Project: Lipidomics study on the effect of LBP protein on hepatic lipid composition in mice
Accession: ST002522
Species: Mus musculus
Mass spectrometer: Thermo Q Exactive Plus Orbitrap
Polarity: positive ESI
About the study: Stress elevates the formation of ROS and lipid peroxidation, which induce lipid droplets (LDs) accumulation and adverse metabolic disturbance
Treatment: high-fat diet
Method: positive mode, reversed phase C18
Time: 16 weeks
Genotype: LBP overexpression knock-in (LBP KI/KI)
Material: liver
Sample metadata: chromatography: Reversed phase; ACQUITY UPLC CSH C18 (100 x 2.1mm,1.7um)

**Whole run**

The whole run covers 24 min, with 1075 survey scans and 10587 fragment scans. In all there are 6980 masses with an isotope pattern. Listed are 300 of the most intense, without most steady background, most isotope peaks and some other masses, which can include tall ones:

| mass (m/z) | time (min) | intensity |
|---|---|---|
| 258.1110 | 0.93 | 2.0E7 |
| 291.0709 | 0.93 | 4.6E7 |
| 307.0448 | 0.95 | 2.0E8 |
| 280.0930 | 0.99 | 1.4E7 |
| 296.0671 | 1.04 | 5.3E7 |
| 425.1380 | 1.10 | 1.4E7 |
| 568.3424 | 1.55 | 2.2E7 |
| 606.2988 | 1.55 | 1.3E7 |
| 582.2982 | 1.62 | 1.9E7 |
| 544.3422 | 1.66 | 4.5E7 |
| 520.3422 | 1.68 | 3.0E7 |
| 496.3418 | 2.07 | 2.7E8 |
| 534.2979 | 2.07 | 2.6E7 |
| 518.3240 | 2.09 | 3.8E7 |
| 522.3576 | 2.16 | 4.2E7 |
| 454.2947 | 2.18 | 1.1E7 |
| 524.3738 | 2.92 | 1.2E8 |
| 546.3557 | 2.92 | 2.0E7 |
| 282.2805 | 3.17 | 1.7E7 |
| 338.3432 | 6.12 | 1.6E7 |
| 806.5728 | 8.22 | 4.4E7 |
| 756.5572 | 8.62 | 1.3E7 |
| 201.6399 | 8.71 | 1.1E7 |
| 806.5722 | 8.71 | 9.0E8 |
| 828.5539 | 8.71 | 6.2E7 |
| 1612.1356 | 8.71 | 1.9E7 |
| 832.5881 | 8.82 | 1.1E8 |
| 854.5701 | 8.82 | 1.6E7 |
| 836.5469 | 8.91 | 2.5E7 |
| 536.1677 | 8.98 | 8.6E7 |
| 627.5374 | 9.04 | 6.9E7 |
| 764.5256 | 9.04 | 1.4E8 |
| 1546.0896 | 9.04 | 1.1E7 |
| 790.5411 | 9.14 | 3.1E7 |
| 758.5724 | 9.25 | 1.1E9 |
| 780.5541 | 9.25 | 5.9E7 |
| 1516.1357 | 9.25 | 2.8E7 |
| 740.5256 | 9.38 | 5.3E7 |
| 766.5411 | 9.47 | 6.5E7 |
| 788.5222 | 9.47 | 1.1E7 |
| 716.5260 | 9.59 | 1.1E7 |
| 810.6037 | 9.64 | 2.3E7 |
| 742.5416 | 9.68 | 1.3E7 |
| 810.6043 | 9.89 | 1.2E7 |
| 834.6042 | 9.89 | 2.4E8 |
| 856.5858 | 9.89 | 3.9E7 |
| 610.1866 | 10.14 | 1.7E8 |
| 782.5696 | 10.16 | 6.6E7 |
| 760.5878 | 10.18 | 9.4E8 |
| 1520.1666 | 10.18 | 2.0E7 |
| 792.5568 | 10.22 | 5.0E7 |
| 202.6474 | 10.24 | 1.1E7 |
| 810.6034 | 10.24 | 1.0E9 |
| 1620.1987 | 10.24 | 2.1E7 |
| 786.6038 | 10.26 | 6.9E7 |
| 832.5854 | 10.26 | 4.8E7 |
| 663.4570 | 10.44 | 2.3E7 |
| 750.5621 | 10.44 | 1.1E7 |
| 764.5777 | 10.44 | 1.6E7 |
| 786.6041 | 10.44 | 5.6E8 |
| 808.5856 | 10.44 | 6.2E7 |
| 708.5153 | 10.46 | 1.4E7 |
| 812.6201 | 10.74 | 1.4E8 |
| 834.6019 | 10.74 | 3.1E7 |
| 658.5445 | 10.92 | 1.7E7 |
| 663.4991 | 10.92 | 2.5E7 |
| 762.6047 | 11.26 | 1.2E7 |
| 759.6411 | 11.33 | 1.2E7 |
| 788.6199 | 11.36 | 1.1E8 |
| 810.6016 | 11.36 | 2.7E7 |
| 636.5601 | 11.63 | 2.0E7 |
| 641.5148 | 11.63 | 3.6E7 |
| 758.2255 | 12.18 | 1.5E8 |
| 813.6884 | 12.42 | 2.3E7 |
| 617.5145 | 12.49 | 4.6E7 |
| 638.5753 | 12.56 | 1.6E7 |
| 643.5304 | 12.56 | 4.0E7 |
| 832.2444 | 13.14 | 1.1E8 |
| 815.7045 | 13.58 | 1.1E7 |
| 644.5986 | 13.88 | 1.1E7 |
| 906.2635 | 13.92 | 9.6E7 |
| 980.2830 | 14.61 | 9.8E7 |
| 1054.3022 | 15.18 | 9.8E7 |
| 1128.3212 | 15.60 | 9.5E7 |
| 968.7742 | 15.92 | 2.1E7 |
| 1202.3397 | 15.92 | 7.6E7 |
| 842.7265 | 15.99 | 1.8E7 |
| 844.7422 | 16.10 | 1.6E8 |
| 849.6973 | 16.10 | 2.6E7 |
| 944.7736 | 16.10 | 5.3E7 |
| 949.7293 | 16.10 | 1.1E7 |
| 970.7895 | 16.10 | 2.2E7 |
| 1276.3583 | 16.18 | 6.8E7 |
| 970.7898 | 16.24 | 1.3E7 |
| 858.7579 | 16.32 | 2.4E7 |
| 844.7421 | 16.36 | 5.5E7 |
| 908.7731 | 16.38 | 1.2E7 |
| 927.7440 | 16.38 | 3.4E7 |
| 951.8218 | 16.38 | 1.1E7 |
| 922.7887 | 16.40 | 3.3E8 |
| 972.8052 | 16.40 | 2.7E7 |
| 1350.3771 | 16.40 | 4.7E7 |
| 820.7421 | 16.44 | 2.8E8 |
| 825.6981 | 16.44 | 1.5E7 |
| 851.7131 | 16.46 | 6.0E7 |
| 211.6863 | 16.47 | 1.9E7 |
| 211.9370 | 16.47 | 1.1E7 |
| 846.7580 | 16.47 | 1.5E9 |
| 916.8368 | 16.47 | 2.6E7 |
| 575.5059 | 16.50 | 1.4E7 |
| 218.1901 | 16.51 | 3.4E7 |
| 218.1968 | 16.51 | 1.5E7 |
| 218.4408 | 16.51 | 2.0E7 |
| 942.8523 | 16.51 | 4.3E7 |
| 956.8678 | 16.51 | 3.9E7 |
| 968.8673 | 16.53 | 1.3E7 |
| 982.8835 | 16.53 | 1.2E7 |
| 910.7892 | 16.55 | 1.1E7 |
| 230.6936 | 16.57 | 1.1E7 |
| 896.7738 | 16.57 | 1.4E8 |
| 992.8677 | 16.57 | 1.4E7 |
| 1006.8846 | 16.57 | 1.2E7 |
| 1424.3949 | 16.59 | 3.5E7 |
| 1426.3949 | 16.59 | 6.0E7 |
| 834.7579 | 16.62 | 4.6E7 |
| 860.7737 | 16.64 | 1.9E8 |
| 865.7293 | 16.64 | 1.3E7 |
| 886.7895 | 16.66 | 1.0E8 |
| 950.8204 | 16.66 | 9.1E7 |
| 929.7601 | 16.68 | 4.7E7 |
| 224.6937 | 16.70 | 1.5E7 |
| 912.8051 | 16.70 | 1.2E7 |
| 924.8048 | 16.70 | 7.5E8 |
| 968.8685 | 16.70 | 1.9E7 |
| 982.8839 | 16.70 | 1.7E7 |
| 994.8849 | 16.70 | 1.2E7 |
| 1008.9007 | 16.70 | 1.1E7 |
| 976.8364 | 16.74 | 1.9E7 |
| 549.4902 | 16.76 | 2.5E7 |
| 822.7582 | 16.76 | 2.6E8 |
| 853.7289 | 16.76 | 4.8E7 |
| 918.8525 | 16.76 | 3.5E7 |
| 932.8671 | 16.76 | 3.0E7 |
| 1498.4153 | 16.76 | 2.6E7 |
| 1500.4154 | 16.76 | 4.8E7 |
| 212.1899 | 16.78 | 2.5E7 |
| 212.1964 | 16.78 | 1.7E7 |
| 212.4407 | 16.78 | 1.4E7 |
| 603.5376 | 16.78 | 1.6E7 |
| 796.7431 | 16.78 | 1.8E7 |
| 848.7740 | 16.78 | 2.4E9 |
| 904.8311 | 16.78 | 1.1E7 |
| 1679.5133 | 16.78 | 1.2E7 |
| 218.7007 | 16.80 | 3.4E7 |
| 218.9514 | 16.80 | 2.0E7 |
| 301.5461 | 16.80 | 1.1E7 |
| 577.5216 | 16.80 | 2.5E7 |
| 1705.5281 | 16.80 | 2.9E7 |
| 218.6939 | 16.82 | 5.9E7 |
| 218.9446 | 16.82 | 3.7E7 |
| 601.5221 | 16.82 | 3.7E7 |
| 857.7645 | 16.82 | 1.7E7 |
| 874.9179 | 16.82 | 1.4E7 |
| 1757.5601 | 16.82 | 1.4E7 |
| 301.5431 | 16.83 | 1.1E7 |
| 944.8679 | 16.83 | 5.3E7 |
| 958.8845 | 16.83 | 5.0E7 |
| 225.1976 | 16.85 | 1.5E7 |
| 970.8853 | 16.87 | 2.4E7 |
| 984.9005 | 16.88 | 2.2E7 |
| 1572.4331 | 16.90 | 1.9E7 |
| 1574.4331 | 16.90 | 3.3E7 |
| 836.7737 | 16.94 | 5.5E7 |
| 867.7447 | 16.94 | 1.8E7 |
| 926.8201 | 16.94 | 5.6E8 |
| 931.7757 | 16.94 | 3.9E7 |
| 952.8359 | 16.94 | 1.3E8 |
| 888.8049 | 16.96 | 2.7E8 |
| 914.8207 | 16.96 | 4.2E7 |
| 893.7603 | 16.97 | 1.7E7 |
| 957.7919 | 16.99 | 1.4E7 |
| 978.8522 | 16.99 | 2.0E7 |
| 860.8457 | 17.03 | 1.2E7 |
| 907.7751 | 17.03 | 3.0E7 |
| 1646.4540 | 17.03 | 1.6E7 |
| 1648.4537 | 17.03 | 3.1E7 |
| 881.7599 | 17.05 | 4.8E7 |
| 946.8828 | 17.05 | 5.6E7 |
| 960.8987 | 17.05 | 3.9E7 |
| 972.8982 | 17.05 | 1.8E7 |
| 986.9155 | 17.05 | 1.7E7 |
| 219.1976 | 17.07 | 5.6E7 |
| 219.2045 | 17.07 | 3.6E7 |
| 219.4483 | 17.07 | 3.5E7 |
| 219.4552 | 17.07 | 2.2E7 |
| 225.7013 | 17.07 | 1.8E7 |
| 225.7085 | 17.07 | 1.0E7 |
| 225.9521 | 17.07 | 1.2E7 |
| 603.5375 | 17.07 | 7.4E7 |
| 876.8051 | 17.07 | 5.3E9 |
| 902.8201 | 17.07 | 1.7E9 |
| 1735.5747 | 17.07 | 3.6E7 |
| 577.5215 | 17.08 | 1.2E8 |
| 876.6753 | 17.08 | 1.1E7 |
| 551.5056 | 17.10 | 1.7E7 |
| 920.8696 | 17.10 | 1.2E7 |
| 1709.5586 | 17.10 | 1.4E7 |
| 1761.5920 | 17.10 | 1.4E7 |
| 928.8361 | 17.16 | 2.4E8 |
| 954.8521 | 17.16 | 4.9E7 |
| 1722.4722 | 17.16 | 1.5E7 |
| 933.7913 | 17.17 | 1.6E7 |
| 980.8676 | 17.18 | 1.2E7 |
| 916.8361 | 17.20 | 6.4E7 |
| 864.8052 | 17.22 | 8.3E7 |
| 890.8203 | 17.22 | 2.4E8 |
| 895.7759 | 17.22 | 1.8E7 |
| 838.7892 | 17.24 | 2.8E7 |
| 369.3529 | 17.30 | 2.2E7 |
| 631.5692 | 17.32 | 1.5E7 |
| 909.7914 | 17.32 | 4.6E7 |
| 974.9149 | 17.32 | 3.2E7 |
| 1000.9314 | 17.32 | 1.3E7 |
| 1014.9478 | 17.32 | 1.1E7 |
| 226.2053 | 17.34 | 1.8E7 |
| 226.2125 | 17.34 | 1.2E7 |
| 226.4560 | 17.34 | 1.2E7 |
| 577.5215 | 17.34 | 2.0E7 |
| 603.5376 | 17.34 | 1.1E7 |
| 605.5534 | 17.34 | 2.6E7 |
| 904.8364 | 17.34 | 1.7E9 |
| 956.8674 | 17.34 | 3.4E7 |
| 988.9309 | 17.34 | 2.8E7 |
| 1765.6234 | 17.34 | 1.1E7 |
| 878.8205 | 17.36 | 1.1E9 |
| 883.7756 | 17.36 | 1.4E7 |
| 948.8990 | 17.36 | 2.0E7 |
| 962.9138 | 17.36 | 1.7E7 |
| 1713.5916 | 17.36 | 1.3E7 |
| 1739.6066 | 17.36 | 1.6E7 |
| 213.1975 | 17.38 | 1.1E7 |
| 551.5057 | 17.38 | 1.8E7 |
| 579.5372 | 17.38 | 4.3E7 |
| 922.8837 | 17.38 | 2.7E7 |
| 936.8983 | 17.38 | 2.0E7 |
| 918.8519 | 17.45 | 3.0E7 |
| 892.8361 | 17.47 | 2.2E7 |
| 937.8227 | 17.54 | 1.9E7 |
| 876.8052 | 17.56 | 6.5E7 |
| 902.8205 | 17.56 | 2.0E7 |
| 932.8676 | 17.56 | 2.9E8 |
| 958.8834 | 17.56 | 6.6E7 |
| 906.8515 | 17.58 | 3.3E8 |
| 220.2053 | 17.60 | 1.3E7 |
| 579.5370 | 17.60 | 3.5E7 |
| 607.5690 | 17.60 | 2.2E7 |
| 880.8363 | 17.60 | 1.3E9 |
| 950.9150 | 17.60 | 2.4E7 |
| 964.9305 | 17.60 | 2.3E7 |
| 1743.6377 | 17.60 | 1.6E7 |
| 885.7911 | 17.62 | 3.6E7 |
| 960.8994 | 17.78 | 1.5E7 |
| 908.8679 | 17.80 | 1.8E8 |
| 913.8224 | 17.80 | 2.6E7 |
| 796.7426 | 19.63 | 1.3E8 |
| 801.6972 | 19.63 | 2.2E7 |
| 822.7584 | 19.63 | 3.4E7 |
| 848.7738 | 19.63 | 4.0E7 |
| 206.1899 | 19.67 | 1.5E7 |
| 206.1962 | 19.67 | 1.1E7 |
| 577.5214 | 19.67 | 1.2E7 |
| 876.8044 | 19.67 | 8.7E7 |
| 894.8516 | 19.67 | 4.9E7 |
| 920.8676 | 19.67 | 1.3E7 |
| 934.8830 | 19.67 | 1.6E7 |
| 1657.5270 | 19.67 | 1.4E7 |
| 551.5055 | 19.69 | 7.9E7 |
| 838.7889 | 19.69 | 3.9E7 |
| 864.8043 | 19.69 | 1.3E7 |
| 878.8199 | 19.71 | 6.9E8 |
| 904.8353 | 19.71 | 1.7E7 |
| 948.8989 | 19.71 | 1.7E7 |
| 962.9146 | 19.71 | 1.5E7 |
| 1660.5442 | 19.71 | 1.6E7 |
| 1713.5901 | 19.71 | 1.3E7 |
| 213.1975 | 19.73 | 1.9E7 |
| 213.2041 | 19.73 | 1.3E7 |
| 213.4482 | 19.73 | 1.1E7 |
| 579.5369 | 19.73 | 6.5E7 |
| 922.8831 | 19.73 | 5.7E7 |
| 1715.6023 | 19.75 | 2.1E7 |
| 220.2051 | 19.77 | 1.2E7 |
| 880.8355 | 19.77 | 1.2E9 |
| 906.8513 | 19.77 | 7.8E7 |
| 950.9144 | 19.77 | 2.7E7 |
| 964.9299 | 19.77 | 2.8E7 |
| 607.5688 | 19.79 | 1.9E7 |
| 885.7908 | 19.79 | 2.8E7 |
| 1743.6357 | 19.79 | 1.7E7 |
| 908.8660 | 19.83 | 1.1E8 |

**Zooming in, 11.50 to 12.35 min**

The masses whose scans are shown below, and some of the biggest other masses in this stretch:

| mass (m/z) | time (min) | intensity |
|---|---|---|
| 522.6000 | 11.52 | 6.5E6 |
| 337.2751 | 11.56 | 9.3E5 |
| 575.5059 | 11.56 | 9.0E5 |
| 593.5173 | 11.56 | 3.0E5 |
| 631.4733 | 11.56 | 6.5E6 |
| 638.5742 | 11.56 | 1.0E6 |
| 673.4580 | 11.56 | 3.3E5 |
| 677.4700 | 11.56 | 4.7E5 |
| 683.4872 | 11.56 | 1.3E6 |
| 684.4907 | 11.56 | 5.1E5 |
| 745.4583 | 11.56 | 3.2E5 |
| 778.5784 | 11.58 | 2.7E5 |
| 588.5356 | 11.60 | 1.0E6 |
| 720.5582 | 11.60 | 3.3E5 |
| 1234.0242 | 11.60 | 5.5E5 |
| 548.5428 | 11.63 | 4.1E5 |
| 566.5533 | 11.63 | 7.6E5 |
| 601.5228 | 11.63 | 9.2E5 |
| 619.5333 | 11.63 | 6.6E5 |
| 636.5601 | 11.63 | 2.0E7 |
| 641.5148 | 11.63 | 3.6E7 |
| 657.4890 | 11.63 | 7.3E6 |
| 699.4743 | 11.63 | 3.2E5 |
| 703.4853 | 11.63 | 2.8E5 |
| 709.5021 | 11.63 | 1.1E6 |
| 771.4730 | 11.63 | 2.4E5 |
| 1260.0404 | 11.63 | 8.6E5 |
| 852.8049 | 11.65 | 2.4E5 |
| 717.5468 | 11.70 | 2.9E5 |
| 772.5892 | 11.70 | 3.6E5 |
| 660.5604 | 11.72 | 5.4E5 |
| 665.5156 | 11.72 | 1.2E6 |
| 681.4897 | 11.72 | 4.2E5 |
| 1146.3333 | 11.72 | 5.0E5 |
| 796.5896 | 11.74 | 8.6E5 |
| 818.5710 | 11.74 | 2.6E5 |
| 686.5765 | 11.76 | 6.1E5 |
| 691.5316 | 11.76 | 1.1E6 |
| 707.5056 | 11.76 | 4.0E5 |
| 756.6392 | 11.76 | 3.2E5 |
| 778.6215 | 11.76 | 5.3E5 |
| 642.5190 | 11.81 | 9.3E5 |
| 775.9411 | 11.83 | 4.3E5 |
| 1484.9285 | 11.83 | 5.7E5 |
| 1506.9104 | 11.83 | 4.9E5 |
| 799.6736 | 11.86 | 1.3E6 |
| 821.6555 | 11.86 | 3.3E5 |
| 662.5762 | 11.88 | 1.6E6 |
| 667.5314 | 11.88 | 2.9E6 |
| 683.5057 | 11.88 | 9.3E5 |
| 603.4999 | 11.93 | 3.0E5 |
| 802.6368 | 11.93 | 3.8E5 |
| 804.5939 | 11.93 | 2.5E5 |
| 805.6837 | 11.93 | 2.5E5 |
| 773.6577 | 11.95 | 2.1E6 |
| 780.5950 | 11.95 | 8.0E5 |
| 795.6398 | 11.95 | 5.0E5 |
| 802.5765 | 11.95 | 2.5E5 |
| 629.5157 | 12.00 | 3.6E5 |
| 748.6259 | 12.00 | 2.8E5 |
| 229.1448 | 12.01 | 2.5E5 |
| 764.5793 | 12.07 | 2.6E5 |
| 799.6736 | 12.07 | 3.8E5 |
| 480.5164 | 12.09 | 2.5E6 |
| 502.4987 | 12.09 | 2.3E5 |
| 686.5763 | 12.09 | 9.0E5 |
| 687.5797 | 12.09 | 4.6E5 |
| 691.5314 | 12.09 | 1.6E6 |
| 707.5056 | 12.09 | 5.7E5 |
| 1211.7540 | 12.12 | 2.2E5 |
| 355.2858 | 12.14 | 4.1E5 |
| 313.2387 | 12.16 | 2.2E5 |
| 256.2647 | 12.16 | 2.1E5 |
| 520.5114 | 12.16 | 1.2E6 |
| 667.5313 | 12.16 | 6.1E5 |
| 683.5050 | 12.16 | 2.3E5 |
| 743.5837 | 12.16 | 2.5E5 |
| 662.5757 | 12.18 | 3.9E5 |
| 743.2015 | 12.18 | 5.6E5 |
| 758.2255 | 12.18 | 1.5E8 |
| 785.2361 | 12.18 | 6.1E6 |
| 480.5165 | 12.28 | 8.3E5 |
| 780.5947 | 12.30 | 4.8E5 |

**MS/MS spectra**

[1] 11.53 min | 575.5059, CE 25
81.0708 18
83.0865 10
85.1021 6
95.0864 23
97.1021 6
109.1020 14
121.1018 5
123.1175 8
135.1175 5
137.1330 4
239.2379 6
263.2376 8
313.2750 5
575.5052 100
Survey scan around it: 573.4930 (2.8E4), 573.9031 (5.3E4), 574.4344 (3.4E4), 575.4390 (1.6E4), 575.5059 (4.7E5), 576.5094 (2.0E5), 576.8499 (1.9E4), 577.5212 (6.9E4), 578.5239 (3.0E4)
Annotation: The ion is C37H67O4+. (p = 1.00).
Annotated peaks: 81.0708 C6H9+; 83.0865 C6H11+; 85.1021 C6H13+; 95.0864 C7H11+; 97.1021 C7H13+; 109.1020 C8H13+; 121.1018 C9H13+; 123.1175 C9H15+; 135.1175 C10H15+; 137.1330 C10H17+; 239.2379 C16H31O+; 313.2750 C19H37O3+; 575.5052 C37H67O4+ precursor

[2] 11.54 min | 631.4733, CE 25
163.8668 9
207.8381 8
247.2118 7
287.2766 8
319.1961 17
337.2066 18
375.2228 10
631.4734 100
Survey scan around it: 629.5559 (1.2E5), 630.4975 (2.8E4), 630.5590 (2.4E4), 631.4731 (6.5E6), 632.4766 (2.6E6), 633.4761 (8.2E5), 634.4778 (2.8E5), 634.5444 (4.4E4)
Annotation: The ion is C37H68KO5+. Another ion of the same compound would help confirm this.

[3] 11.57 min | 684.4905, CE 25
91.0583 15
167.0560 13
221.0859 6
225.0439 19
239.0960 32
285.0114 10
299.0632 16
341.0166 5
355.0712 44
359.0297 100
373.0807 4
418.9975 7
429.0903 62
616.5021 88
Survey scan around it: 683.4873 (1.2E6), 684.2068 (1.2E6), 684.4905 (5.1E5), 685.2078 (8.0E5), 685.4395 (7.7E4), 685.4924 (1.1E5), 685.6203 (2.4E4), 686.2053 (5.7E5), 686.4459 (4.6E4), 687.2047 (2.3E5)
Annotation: Likely siloxane background ion. (p = 0.95) The spectrum may be mixed.

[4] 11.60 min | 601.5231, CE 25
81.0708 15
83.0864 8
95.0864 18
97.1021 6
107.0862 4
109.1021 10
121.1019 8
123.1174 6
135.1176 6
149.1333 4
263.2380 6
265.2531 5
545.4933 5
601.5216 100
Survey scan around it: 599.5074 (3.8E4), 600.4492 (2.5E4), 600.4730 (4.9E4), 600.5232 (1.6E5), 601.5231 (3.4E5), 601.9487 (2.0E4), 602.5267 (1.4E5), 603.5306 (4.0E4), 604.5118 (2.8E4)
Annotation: Ion C39H69O4+, likely [M+H-H2O]+ of C39H70O5; structure open. (p = 0.94). Likely class: Glycerolipids.
Annotated peaks: 81.0708 C6H9+; 83.0864 C6H11+; 95.0864 C7H11+; 97.1021 C7H13+; 107.0862 C8H11+; 109.1021 C8H13+; 121.1019 C9H13+; 123.1174 C9H15+; 135.1176 C10H15+; 149.1333 C11H17+; 263.2380 C18H31O+; 601.5216 C39H69O4+ precursor

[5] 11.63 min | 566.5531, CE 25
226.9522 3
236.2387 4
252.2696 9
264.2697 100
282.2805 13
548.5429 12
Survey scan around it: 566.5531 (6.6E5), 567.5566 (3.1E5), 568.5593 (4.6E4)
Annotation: Lipid: Cer 18:1;O2/18:0 (C36H71NO3, [M+H]+).
Annotated peaks: 252.2696 C17H34N+; 264.2697 C18H34N+; 282.2805 C18H36NO+; 548.5429 C36H70NO2+ (H2O lost)

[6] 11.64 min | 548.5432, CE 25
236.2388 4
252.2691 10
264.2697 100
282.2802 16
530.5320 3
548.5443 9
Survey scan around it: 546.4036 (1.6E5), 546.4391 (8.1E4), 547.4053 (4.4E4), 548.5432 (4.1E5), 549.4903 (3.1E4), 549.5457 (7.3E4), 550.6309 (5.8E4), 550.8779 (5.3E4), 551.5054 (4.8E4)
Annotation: Elutes with scan 5, and together they fit one molecule, C36H71NO3, as [M+H]+ there and [M+H-H2O]+ here. Level 3: Cer 18:1;O2/18:0 | C36H71NO3 | [M+H-H2O]+.
Annotated peaks: 236.2388 C16H30N+; 264.2697 C18H34N+; 548.5443 C36H70NO2+ precursor

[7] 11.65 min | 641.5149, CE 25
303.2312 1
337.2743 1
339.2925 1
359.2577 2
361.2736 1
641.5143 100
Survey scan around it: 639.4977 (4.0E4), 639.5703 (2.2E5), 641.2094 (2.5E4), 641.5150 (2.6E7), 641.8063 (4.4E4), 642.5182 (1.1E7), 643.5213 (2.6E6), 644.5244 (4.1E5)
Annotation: Ion C39H70NaO5+, likely [M+Na]+ of C39H70O5; structure open. (p = 0.97). Likely class: Glycerolipids.
Annotated peaks: 303.2312 C18H32NaO2+; 337.2743 C19H38NaO3+; 339.2925 C21H39O3+; 359.2577 C21H36NaO3+; 361.2736 C21H38NaO3+; 641.5143 C39H70NaO5+ precursor

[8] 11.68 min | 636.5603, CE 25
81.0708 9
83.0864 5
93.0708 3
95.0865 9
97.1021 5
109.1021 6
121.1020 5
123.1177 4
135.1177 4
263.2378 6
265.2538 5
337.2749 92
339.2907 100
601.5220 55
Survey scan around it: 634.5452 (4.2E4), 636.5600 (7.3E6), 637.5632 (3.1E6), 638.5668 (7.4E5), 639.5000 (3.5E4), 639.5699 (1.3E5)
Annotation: Comes out with scan 7, and the two masses fit one molecule, C39H70O5, as [M+Na]+ there and [M+NH4]+ here. Level 3: DG 18:1_18:2 | C39H70O5 | [M+NH4]+.
Annotated peaks: 81.0708 C6H9+; 83.0864 C6H11+; 95.0865 C7H11+; 97.1021 C7H13+; 109.1021 C8H13+; 121.1020 C9H13+; 135.1177 C10H15+; 265.2538 C18H33O+; 601.5220 C39H69O4+ (H2O + NH3 lost)

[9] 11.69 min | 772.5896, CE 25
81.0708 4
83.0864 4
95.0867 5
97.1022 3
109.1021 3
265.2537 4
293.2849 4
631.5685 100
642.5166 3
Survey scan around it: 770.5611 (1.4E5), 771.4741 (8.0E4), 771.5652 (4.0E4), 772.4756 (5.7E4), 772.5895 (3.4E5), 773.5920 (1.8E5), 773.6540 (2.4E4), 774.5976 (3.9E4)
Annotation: PE 38:2, C43H82NO8P, [M+H]+; phosphatidylethanolamine by its class-specific fragments. Sum composition; the individual chains are not resolved.
Annotated peaks: 81.0708 C6H9+; 95.0867 C7H11+; 265.2537 C18H33O+; 631.5685 C41H75O4+

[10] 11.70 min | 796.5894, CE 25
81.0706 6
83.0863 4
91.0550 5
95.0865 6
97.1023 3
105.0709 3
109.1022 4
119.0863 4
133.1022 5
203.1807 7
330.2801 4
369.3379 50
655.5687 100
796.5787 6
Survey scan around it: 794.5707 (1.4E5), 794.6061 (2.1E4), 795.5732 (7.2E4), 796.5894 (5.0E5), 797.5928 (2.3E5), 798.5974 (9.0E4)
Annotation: Lipid: PE 40:4 (C45H82NO8P, [M+H]+).
Annotated peaks: 81.0706 C6H9+; 91.0550 C7H7+; 95.0865 C7H11+; 119.0863 C9H11+; 133.1022 C10H13+; 203.1807 C15H23+; 369.3379 C23H45O3+; 655.5687 C43H75O4+

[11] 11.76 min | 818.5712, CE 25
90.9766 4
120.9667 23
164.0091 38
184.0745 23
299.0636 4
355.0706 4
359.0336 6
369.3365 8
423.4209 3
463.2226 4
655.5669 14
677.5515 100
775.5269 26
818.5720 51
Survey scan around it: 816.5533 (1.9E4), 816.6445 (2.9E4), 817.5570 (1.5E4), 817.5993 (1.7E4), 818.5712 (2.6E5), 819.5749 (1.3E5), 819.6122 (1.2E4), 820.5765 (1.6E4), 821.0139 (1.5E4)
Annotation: The ion is C45H82NNaO8P+. (p = 0.97). Likely class: Glycerophospholipids.
Annotated peaks: 164.0091 C2H8NNaO4P+; 655.5669 C41H76NaO4+; 677.5515 C43H74NaO4+; 818.5720 C45H82NNaO8P+ precursor

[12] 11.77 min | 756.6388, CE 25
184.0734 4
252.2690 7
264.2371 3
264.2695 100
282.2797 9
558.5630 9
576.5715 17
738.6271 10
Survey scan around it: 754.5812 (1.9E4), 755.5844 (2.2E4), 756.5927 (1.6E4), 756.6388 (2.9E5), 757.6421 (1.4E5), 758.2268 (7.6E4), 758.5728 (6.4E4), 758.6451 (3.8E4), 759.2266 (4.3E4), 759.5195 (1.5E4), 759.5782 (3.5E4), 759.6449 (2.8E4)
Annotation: HexCer 18:1;O2/20:0, C44H85NO8, [M+H]+; hexosylceramide by its class-specific fragments.
Annotated peaks: 558.5630 C38H72NO+; 738.6271 C44H84NO7+ (H2O lost)

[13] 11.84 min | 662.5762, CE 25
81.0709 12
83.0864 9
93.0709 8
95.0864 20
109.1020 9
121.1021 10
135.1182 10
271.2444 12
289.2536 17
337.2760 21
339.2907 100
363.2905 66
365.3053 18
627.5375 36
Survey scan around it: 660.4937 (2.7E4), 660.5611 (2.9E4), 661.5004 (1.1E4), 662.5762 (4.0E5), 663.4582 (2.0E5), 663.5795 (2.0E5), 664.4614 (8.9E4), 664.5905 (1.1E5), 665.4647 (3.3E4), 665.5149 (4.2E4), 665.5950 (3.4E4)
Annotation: diacylglycerol; DG 18:1_20:3; C41H72O5; [M+NH4]+. Double-bond positions are not determined.
Annotated peaks: 81.0709 C6H9+; 83.0864 C6H11+; 93.0709 C7H9+; 95.0864 C7H11+; 109.1020 C8H13+; 121.1021 C9H13+; 135.1182 C10H15+; 271.2444 C20H31+; 337.2760 C21H37O3+; 339.2907 C21H39O3+; 627.5375 C41H71O4+ (H2O + NH3 lost)

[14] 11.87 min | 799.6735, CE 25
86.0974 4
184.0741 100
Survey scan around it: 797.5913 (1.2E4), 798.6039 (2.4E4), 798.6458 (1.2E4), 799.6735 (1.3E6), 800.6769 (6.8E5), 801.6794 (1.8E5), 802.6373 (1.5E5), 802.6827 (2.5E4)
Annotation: Lipid SM 41:2;O2 (C46H91N2O6P, [M+H]+); chains and positions are not fixed. (p = 0.97).
Annotated peaks: 86.0974 C5H12N+; 184.0741 C5H15NO4P+

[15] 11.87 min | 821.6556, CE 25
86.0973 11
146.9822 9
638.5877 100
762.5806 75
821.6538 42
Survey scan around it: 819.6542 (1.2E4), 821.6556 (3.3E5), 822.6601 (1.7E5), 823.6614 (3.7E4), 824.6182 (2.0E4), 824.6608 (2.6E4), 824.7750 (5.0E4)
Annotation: Elutes with scan 14, and together they fit one molecule, C46H91N2O6P, as [M+H]+ there and [M+Na]+ here. That would make the ion C46H91N2NaO6P+.
Annotated peaks: 86.0973 C5H12N+; 638.5877 C41H77NNaO2+; 762.5806 C43H82NNaO6P+ (C3H9N lost); 821.6538 C46H91N2NaO6P+ precursor

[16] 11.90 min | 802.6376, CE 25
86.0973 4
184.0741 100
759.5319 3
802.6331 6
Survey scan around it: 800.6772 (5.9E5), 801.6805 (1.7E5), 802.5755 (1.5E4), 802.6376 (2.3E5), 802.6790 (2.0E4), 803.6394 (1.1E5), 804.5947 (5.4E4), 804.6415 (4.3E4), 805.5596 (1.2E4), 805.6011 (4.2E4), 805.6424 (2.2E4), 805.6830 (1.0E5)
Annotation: Level 3: PC 37:1 | C45H88NO8P | [M+H]+.
Annotated peaks: 184.0741 C5H15NO4P+; 802.6331 C45H89NO8P+ precursor

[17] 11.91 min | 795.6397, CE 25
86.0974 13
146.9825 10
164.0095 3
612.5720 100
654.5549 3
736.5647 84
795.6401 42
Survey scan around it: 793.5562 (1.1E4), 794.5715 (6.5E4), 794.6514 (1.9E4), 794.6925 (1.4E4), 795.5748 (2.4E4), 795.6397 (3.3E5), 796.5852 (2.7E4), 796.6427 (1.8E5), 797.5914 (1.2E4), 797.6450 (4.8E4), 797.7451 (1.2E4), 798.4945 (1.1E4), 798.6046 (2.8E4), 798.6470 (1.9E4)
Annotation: Ion C44H89N2NaO6P+, likely [M+Na]+ of C44H89N2O6P; structure open. (p = 0.93). Likely class: Sphingolipids.
Annotated peaks: 86.0974 C5H12N+; 146.9825 C2H5NaO4P+; 612.5720 C39H75NNaO2+; 736.5647 C41H80NNaO6P+ (C3H9N lost); 795.6401 C44H89N2NaO6P+ precursor

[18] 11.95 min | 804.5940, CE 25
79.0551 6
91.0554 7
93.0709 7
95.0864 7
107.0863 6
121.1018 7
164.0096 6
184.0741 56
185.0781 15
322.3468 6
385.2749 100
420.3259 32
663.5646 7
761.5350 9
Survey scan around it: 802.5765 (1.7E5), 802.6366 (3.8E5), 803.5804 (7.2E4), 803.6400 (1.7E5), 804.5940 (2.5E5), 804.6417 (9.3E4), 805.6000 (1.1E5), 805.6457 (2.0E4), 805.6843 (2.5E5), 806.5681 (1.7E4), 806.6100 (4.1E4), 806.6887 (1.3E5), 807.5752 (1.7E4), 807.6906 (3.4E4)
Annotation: The ion is C47H83NO7P+. (p = 1.00). Likely class: Glycerophospholipids.
Annotated peaks: 79.0551 C6H7+; 91.0554 C7H7+; 93.0709 C7H9+; 95.0864 C7H11+; 107.0863 C8H11+; 121.1018 C9H13+; 184.0741 C5H15NO4P+; 385.2749 C18H42O6P+; 420.3259 C22H47NO4P+

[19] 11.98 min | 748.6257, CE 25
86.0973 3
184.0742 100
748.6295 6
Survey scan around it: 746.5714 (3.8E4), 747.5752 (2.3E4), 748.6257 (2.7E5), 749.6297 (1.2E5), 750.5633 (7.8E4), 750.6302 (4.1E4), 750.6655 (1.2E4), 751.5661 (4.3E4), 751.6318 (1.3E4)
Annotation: Lipid PC O-34:0 (C42H86NO7P, [M+H]+); chains and positions are not fixed. (p = 0.98).
Annotated peaks: 184.0742 C5H15NO4P+; 748.6295 C42H87NO7P+ precursor

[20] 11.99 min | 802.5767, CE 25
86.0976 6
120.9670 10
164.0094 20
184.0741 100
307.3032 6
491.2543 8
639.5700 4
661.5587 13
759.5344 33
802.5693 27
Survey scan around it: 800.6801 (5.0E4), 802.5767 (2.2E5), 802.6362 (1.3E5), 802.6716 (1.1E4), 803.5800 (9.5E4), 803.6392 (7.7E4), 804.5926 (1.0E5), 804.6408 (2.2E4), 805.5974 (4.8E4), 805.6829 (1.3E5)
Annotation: The ion is C45H82NNaO7P+. (p = 0.97). Likely class: Glycerophospholipids. Another ion of the same compound would help confirm this.
Annotated peaks: 86.0976 C5H12N+; 164.0094 C2H8NNaO4P+; 307.3032 C21H39O+; 759.5344 C43H77NaO7P+ (C2H5N lost); 802.5693 C45H82NNaO7P+ precursor

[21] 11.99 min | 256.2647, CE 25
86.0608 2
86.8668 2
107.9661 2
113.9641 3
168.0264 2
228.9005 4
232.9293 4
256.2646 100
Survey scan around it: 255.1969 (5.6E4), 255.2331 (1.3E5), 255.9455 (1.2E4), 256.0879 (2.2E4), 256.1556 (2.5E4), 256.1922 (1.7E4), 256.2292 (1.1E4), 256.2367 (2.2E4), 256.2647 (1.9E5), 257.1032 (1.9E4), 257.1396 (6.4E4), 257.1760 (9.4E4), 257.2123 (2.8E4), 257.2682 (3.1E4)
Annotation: Ion formula probably C16H34NO+. Another ion of the same compound would help confirm this.

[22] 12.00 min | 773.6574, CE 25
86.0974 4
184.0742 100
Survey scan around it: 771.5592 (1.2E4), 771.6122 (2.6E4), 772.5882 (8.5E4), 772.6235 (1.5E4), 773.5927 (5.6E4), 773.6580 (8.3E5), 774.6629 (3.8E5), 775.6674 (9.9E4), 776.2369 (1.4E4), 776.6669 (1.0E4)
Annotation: Elutes with scan 17, and together they fit one molecule, C44H89N2O6P, as [M+Na]+ there and [M+H]+ here. Lipid SM 39:1;O2 (C44H89N2O6P, [M+H]+); chains and positions are not fixed. (p = 0.97).
Annotated peaks: 184.0742 C5H15NO4P+

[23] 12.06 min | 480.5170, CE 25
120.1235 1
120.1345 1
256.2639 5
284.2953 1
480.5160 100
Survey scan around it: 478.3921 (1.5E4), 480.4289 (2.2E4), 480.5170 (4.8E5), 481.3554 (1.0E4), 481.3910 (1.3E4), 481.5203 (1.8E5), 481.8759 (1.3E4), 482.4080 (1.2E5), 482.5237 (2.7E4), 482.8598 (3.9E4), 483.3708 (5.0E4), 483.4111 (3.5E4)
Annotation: The ion is C32H66NO+. A better scan would help confirm this.

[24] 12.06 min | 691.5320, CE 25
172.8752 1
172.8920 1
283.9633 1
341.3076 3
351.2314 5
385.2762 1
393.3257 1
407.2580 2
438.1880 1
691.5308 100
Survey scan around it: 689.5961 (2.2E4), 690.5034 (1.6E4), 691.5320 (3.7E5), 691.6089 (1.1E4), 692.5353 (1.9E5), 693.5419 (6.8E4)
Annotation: Ion formula probably C43H72NaO5+.
Annotated peaks: 341.3076 C21H41O3+; 351.2314 C22H32NaO2+; 385.2762 C25H37O3+; 407.2580 C25H36NaO3+; 691.5308 C43H72NaO5+ precursor

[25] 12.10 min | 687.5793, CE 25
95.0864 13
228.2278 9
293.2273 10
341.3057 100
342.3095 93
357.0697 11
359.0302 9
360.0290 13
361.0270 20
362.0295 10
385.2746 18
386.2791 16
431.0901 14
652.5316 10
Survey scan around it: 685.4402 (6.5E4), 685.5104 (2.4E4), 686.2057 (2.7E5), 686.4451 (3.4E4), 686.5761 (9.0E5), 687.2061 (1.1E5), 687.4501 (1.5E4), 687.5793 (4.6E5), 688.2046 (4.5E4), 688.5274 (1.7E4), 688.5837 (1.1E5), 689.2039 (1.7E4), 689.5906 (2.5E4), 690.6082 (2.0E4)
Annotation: The ion is C43H76NO5+. The selected precursor is its M+1 isotope peak.

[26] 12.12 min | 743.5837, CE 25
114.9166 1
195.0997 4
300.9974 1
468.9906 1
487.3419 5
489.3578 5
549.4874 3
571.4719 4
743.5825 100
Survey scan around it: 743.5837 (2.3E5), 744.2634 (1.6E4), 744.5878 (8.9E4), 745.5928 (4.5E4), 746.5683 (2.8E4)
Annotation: Ion formula probably C44H80NaO7+.

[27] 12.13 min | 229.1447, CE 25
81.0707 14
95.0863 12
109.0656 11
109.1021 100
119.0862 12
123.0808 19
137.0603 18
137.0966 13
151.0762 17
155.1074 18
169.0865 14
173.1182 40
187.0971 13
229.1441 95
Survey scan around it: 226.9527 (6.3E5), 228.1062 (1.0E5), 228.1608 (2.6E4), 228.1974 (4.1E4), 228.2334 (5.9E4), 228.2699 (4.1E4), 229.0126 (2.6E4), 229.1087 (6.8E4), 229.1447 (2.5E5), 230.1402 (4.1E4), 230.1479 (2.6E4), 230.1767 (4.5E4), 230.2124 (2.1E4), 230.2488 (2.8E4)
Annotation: Ion C12H21O4+, likely [M+H]+ of C12H20O4; structure open. (p = 0.75).
Annotated peaks: 81.0707 C6H9+; 95.0863 C7H11+; 109.0656 C7H9O+; 109.1021 C8H13+; 119.0862 C9H11+; 123.0808 C8H11O+; 137.0966 C9H13O+ (C3H8O3 lost); 151.0762 C9H11O2+; 155.1074 C9H15O2+ (C3H6O2 lost); 169.0865 C9H13O3+ (C3H8O lost); 173.1182 C9H17O3+ (C3H4O lost); 187.0971 C9H15O4+ (C3H6 lost); 229.1441 C12H21O4+ precursor

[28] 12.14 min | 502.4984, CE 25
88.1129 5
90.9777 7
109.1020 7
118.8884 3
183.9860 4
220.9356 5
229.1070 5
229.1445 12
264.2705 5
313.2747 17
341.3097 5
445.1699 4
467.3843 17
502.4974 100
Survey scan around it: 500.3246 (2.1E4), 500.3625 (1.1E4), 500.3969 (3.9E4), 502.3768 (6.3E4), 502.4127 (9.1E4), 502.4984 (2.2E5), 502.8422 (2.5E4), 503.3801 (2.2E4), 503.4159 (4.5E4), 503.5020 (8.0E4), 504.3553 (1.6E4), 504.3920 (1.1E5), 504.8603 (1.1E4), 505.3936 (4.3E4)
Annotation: Fragments with one fitting formula: 109.1020 C8H13+, 88.1129 C5H14N+.

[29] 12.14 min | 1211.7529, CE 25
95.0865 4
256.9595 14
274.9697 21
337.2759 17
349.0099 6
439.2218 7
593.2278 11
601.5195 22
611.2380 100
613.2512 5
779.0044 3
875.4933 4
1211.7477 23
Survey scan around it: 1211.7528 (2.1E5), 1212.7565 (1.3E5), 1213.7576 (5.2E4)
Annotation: Ion formula probably C63H114NaO16P2+. Another ion of the same compound would help confirm this. Much of the strong signal is not assigned to this ion.

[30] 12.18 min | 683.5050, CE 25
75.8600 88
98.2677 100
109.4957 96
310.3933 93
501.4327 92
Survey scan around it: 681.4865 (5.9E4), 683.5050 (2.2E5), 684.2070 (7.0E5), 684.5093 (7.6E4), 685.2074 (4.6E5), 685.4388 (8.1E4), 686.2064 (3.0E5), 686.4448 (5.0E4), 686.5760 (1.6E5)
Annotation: The ion is C41H72KO5+. Another ion of the same compound would help confirm this. Much of the strong signal is not assigned to this ion.

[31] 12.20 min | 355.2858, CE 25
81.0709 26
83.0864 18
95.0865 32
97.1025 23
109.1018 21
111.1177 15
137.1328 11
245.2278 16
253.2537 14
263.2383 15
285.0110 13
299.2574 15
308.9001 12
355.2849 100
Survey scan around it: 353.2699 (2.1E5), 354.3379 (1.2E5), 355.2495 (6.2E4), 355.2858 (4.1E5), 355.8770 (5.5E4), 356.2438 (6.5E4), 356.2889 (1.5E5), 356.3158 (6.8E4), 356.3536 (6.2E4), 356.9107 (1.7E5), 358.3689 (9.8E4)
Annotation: Formula candidates: C21H39O4+ 0.76. Top candidate: [M+H]+ of C21H38O4. Under C21H39O4+: fragments: 263.2383 C18H31O+, 253.2537 C17H33O+, 245.2278 C18H29+, 137.1328 C10H17+, 111.1177 C8H15+, 109.1018 C8H13+, 97.1025 C7H13+, 95.0865 C7H11+, 83.0864 C6H11+, 81.0709 C6H9+.

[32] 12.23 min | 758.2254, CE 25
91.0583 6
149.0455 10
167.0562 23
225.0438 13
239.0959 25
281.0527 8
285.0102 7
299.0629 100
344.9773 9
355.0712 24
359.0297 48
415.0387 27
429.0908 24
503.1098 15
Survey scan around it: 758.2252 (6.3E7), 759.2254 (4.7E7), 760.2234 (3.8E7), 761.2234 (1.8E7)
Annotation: Likely siloxane background ion. (p = 0.95)

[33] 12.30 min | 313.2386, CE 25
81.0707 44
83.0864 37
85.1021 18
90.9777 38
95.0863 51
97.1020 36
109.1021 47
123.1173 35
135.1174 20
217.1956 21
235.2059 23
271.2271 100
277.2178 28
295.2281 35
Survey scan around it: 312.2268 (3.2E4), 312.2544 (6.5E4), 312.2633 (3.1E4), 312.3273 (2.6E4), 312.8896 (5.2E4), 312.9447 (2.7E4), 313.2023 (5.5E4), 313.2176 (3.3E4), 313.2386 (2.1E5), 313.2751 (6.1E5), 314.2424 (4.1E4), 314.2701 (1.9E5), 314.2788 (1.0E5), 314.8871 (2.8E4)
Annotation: The ion is C18H33O4+. (p = 0.98) The spectrum may be mixed.
Annotated peaks: 81.0707 C6H9+; 83.0864 C6H11+; 85.1021 C6H13+; 95.0863 C7H11+; 97.1020 C7H13+; 109.1021 C8H13+; 123.1173 C9H15+; 135.1174 C10H15+; 277.2178 C18H29O2+ (2 H2O lost); 295.2281 C18H31O3+ (H2O lost)

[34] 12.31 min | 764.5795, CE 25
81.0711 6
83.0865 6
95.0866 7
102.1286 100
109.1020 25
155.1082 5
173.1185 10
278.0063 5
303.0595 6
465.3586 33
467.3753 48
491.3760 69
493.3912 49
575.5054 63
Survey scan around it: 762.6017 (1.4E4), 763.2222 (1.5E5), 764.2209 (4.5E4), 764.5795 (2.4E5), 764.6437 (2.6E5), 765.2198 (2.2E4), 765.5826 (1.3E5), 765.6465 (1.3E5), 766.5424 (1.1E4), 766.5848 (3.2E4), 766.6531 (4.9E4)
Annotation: Fragments with one fitting formula: 173.1185 C9H17O3+, 109.1020 C8H13+, 102.1286 C6H16N+, 95.0866 C7H11+, 83.0865 C6H11+, 81.0711 C6H9+. The spectrum may be mixed.

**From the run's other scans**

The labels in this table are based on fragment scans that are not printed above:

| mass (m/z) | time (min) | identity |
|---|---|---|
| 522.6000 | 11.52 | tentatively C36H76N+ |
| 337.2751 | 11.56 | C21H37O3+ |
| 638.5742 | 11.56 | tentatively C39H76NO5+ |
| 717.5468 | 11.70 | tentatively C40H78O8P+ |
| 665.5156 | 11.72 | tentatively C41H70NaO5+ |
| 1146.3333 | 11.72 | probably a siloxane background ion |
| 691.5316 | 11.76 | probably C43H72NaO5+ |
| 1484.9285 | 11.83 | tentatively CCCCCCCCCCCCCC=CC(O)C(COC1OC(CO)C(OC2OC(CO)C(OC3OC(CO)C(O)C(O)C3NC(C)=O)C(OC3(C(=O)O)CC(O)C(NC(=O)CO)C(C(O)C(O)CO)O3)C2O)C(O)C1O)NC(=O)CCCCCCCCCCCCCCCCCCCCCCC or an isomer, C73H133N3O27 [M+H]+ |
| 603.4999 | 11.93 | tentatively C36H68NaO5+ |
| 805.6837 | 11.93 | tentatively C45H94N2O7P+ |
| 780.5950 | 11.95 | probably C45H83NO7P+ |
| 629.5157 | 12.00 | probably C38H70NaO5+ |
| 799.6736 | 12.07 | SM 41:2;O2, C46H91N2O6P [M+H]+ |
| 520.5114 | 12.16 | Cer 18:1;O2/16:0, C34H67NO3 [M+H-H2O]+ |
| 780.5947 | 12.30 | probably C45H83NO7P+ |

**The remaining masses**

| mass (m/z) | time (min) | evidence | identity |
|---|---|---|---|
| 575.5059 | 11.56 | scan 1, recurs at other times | C37H67O4+ (perhaps background, or a peak's tail) |
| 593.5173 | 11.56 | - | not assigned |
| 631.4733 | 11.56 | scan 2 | probably C37H68KO5+ |
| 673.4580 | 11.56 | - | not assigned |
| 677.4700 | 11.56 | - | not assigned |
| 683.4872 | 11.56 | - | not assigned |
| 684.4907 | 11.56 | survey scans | probably an isotope peak of 683.4872 |
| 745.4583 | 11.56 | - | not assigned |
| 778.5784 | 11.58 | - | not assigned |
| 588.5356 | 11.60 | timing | probably [M+Na]+ of the molecule that gives 566.5533 (Cer 18:1;O2/18:0) |
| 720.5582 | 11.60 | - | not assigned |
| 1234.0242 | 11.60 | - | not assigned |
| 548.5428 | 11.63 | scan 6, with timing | probably [M+H-H2O]+ of the molecule that gives 566.5533 (Cer 18:1;O2/18:0) |
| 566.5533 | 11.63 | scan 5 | Cer 18:1;O2/18:0, C36H71NO3 [M+H]+ |
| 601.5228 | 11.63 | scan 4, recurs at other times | probably C39H70O5 [M+H-H2O]+ (perhaps background, or a peak's tail) |
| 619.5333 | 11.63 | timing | probably [M+H]+ of the molecule that gives 636.5601 (DG 18:1_18:2) |
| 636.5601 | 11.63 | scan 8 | DG 18:1_18:2, C39H70O5 [M+NH4]+ |
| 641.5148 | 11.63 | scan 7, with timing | probably [M+Na]+ of the molecule that gives 636.5601 (DG 18:1_18:2) |
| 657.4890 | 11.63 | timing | probably [M+K]+ of the molecule that gives 636.5601 (DG 18:1_18:2) |
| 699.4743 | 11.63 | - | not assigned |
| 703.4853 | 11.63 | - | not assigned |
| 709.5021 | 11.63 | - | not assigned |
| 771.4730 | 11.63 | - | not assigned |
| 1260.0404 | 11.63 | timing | probably [2M+Na]+ of the molecule that gives 636.5601 (DG 18:1_18:2) |
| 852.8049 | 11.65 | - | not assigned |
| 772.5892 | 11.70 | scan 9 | PE 38:2, C43H82NO8P [M+H]+ |
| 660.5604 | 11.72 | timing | probably [M+NH4]+ of the molecule that gives 665.5156 (tentatively C41H70O5) |
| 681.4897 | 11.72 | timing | probably [M+K]+ of the molecule that gives 665.5156 (tentatively C41H70O5) |
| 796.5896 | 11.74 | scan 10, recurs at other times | PE 40:4, C45H82NO8P [M+H]+ (perhaps background, or a peak's tail) |
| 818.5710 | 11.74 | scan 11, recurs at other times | C45H82NNaO8P+ (perhaps background, or a peak's tail) |
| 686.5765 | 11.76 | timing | probably [M+NH4]+ of the molecule that gives 691.5316 (C43H72O5) |
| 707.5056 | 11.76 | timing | probably [M+K]+ of the molecule that gives 691.5316 (C43H72O5) |
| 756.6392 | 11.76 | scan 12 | HexCer 18:1;O2/20:0, C44H85NO8 [M+H]+ |
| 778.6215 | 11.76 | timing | probably [M+Na]+ of the molecule that gives 756.6392 (HexCer 18:1;O2/20:0) |
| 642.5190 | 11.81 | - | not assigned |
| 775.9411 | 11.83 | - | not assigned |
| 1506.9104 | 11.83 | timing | probably [M+Na]+ of the molecule that gives 1484.9285 (C73H133N3O27) |
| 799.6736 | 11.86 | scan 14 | SM 41:2;O2, C46H91N2O6P [M+H]+ |
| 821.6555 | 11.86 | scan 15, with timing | probably [M+Na]+ of the molecule that gives 799.6736 (SM 41:2;O2) |
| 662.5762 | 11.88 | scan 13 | DG 18:1_20:3, C41H72O5 [M+NH4]+ |
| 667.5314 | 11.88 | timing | probably [M+Na]+ of the molecule that gives 662.5762 (DG 18:1_20:3) |
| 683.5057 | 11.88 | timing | probably [M+K]+ of the molecule that gives 662.5762 (DG 18:1_20:3) |
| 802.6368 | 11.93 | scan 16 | PC 37:1, C45H88NO8P [M+H]+ |
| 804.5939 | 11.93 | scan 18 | C47H83NO7P+ |
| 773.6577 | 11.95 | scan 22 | SM 39:1;O2, C44H89N2O6P [M+H]+ |
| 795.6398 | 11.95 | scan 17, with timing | probably [M+Na]+ of the molecule that gives 773.6577 (SM 39:1;O2) |
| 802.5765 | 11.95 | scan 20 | probably C45H82NNaO7P+ |
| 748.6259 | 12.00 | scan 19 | PC O-34:0, C42H86NO7P [M+H]+ |
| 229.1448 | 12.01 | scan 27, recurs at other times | probably C12H20O4 [M+H]+ (perhaps background, or a peak's tail) |
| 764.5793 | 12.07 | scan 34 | not assigned |
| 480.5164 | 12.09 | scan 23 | probably C32H66NO+ |
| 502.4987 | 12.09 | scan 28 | not assigned |
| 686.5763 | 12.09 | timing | probably [M+NH4]+ of the molecule that gives 691.5314 (tentatively C43H72O5) |
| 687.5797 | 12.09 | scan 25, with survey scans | probably an isotope peak of 686.5763 |
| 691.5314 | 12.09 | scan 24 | tentatively C43H72NaO5+, which with 686.5763 and 707.5056 fits [M+Na]+ of C43H72O5 |
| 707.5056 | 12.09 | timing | probably [M+K]+ of the molecule that gives 691.5314 (tentatively C43H72O5) |
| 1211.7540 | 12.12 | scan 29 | tentatively C63H114NaO16P2+ (the spectrum may be mixed) |
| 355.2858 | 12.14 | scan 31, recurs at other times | not assigned (perhaps background, or a peak's tail) |
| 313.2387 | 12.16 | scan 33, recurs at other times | C18H33O4+ (the spectrum may be mixed) (perhaps background, or a peak's tail) |
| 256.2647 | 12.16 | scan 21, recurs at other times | tentatively C16H34NO+ (perhaps background, or a peak's tail) |
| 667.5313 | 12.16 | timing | probably [M+Na]+ of the molecule that gives 683.5050 (C41H72O5) |
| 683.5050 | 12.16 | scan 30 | probably C41H72KO5+ (the spectrum may be mixed), which with 667.5313 and 662.5757 fits [M+K]+ of C41H72O5 |
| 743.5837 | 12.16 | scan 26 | tentatively C44H80NaO7+ |
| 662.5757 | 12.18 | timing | probably [M+NH4]+ of the molecule that gives 683.5050 (C41H72O5) |
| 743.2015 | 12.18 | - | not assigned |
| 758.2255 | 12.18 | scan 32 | probably a siloxane background ion |
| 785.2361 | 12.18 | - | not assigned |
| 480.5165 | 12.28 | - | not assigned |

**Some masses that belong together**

- At 11.63 min, 5 masses probably come from one molecule, DG 18:1_18:2 (C39H70O5): 636.5601 [M+NH4]+, 619.5333 [M+H]+, 641.5148 [M+Na]+, 657.4890 [M+K]+ and 1260.0404 [2M+Na]+.
- At 11.63 min, 3 masses probably come from one molecule, Cer 18:1;O2/18:0 (C36H71NO3): 566.5533 [M+H]+, 588.5356 [M+Na]+ and 548.5428 [M+H-H2O]+.
- At 11.72 min, 3 masses probably come from one molecule, C41H70O5: 665.5156 [M+Na]+, 660.5604 [M+NH4]+ and 681.4897 [M+K]+.
- At 11.76 min, 2 masses probably come from one molecule, HexCer 18:1;O2/20:0 (C44H85NO8): 756.6392 [M+H]+ and 778.6215 [M+Na]+.
- At 11.76 min, 3 masses probably come from one molecule, C43H72O5: 691.5316 [M+Na]+, 686.5765 [M+NH4]+ and 707.5056 [M+K]+.
- At 11.83 min, 2 masses probably come from one molecule, tentatively CCCCCCCCCCCCCC=CC(O)C(COC1OC(CO)C(OC2OC(CO)C(OC3OC(CO)C(O)C(O)C3NC(C)=O)C(OC3(C(=O)O)CC(O)C(NC(=O)CO)C(C(O)C(O)CO)O3)C2O)C(O)C1O)NC(=O)CCCCCCCCCCCCCCCCCCCCCCC or an isomer (C73H133N3O27): 1484.9285 [M+H]+ and 1506.9104 [M+Na]+.
- At 11.86 min, 2 masses probably come from one molecule, SM 41:2;O2 (C46H91N2O6P): 799.6736 [M+H]+ and 821.6555 [M+Na]+.
- At 11.88 min, 3 masses probably come from one molecule, DG 18:1_20:3 (C41H72O5): 662.5762 [M+NH4]+, 667.5314 [M+Na]+ and 683.5057 [M+K]+.
- At 11.95 min, 2 masses probably come from one molecule, SM 39:1;O2 (C44H89N2O6P): 773.6577 [M+H]+ and 795.6398 [M+Na]+.
- At 12.09 min, 3 masses probably come from one molecule, C43H72O5: 691.5314 [M+Na]+, 686.5763 [M+NH4]+ and 707.5056 [M+K]+.
- At 12.16 min, 3 masses probably come from one molecule, C41H72O5: 683.5050 [M+K]+, 667.5313 [M+Na]+ and 662.5757 [M+NH4]+.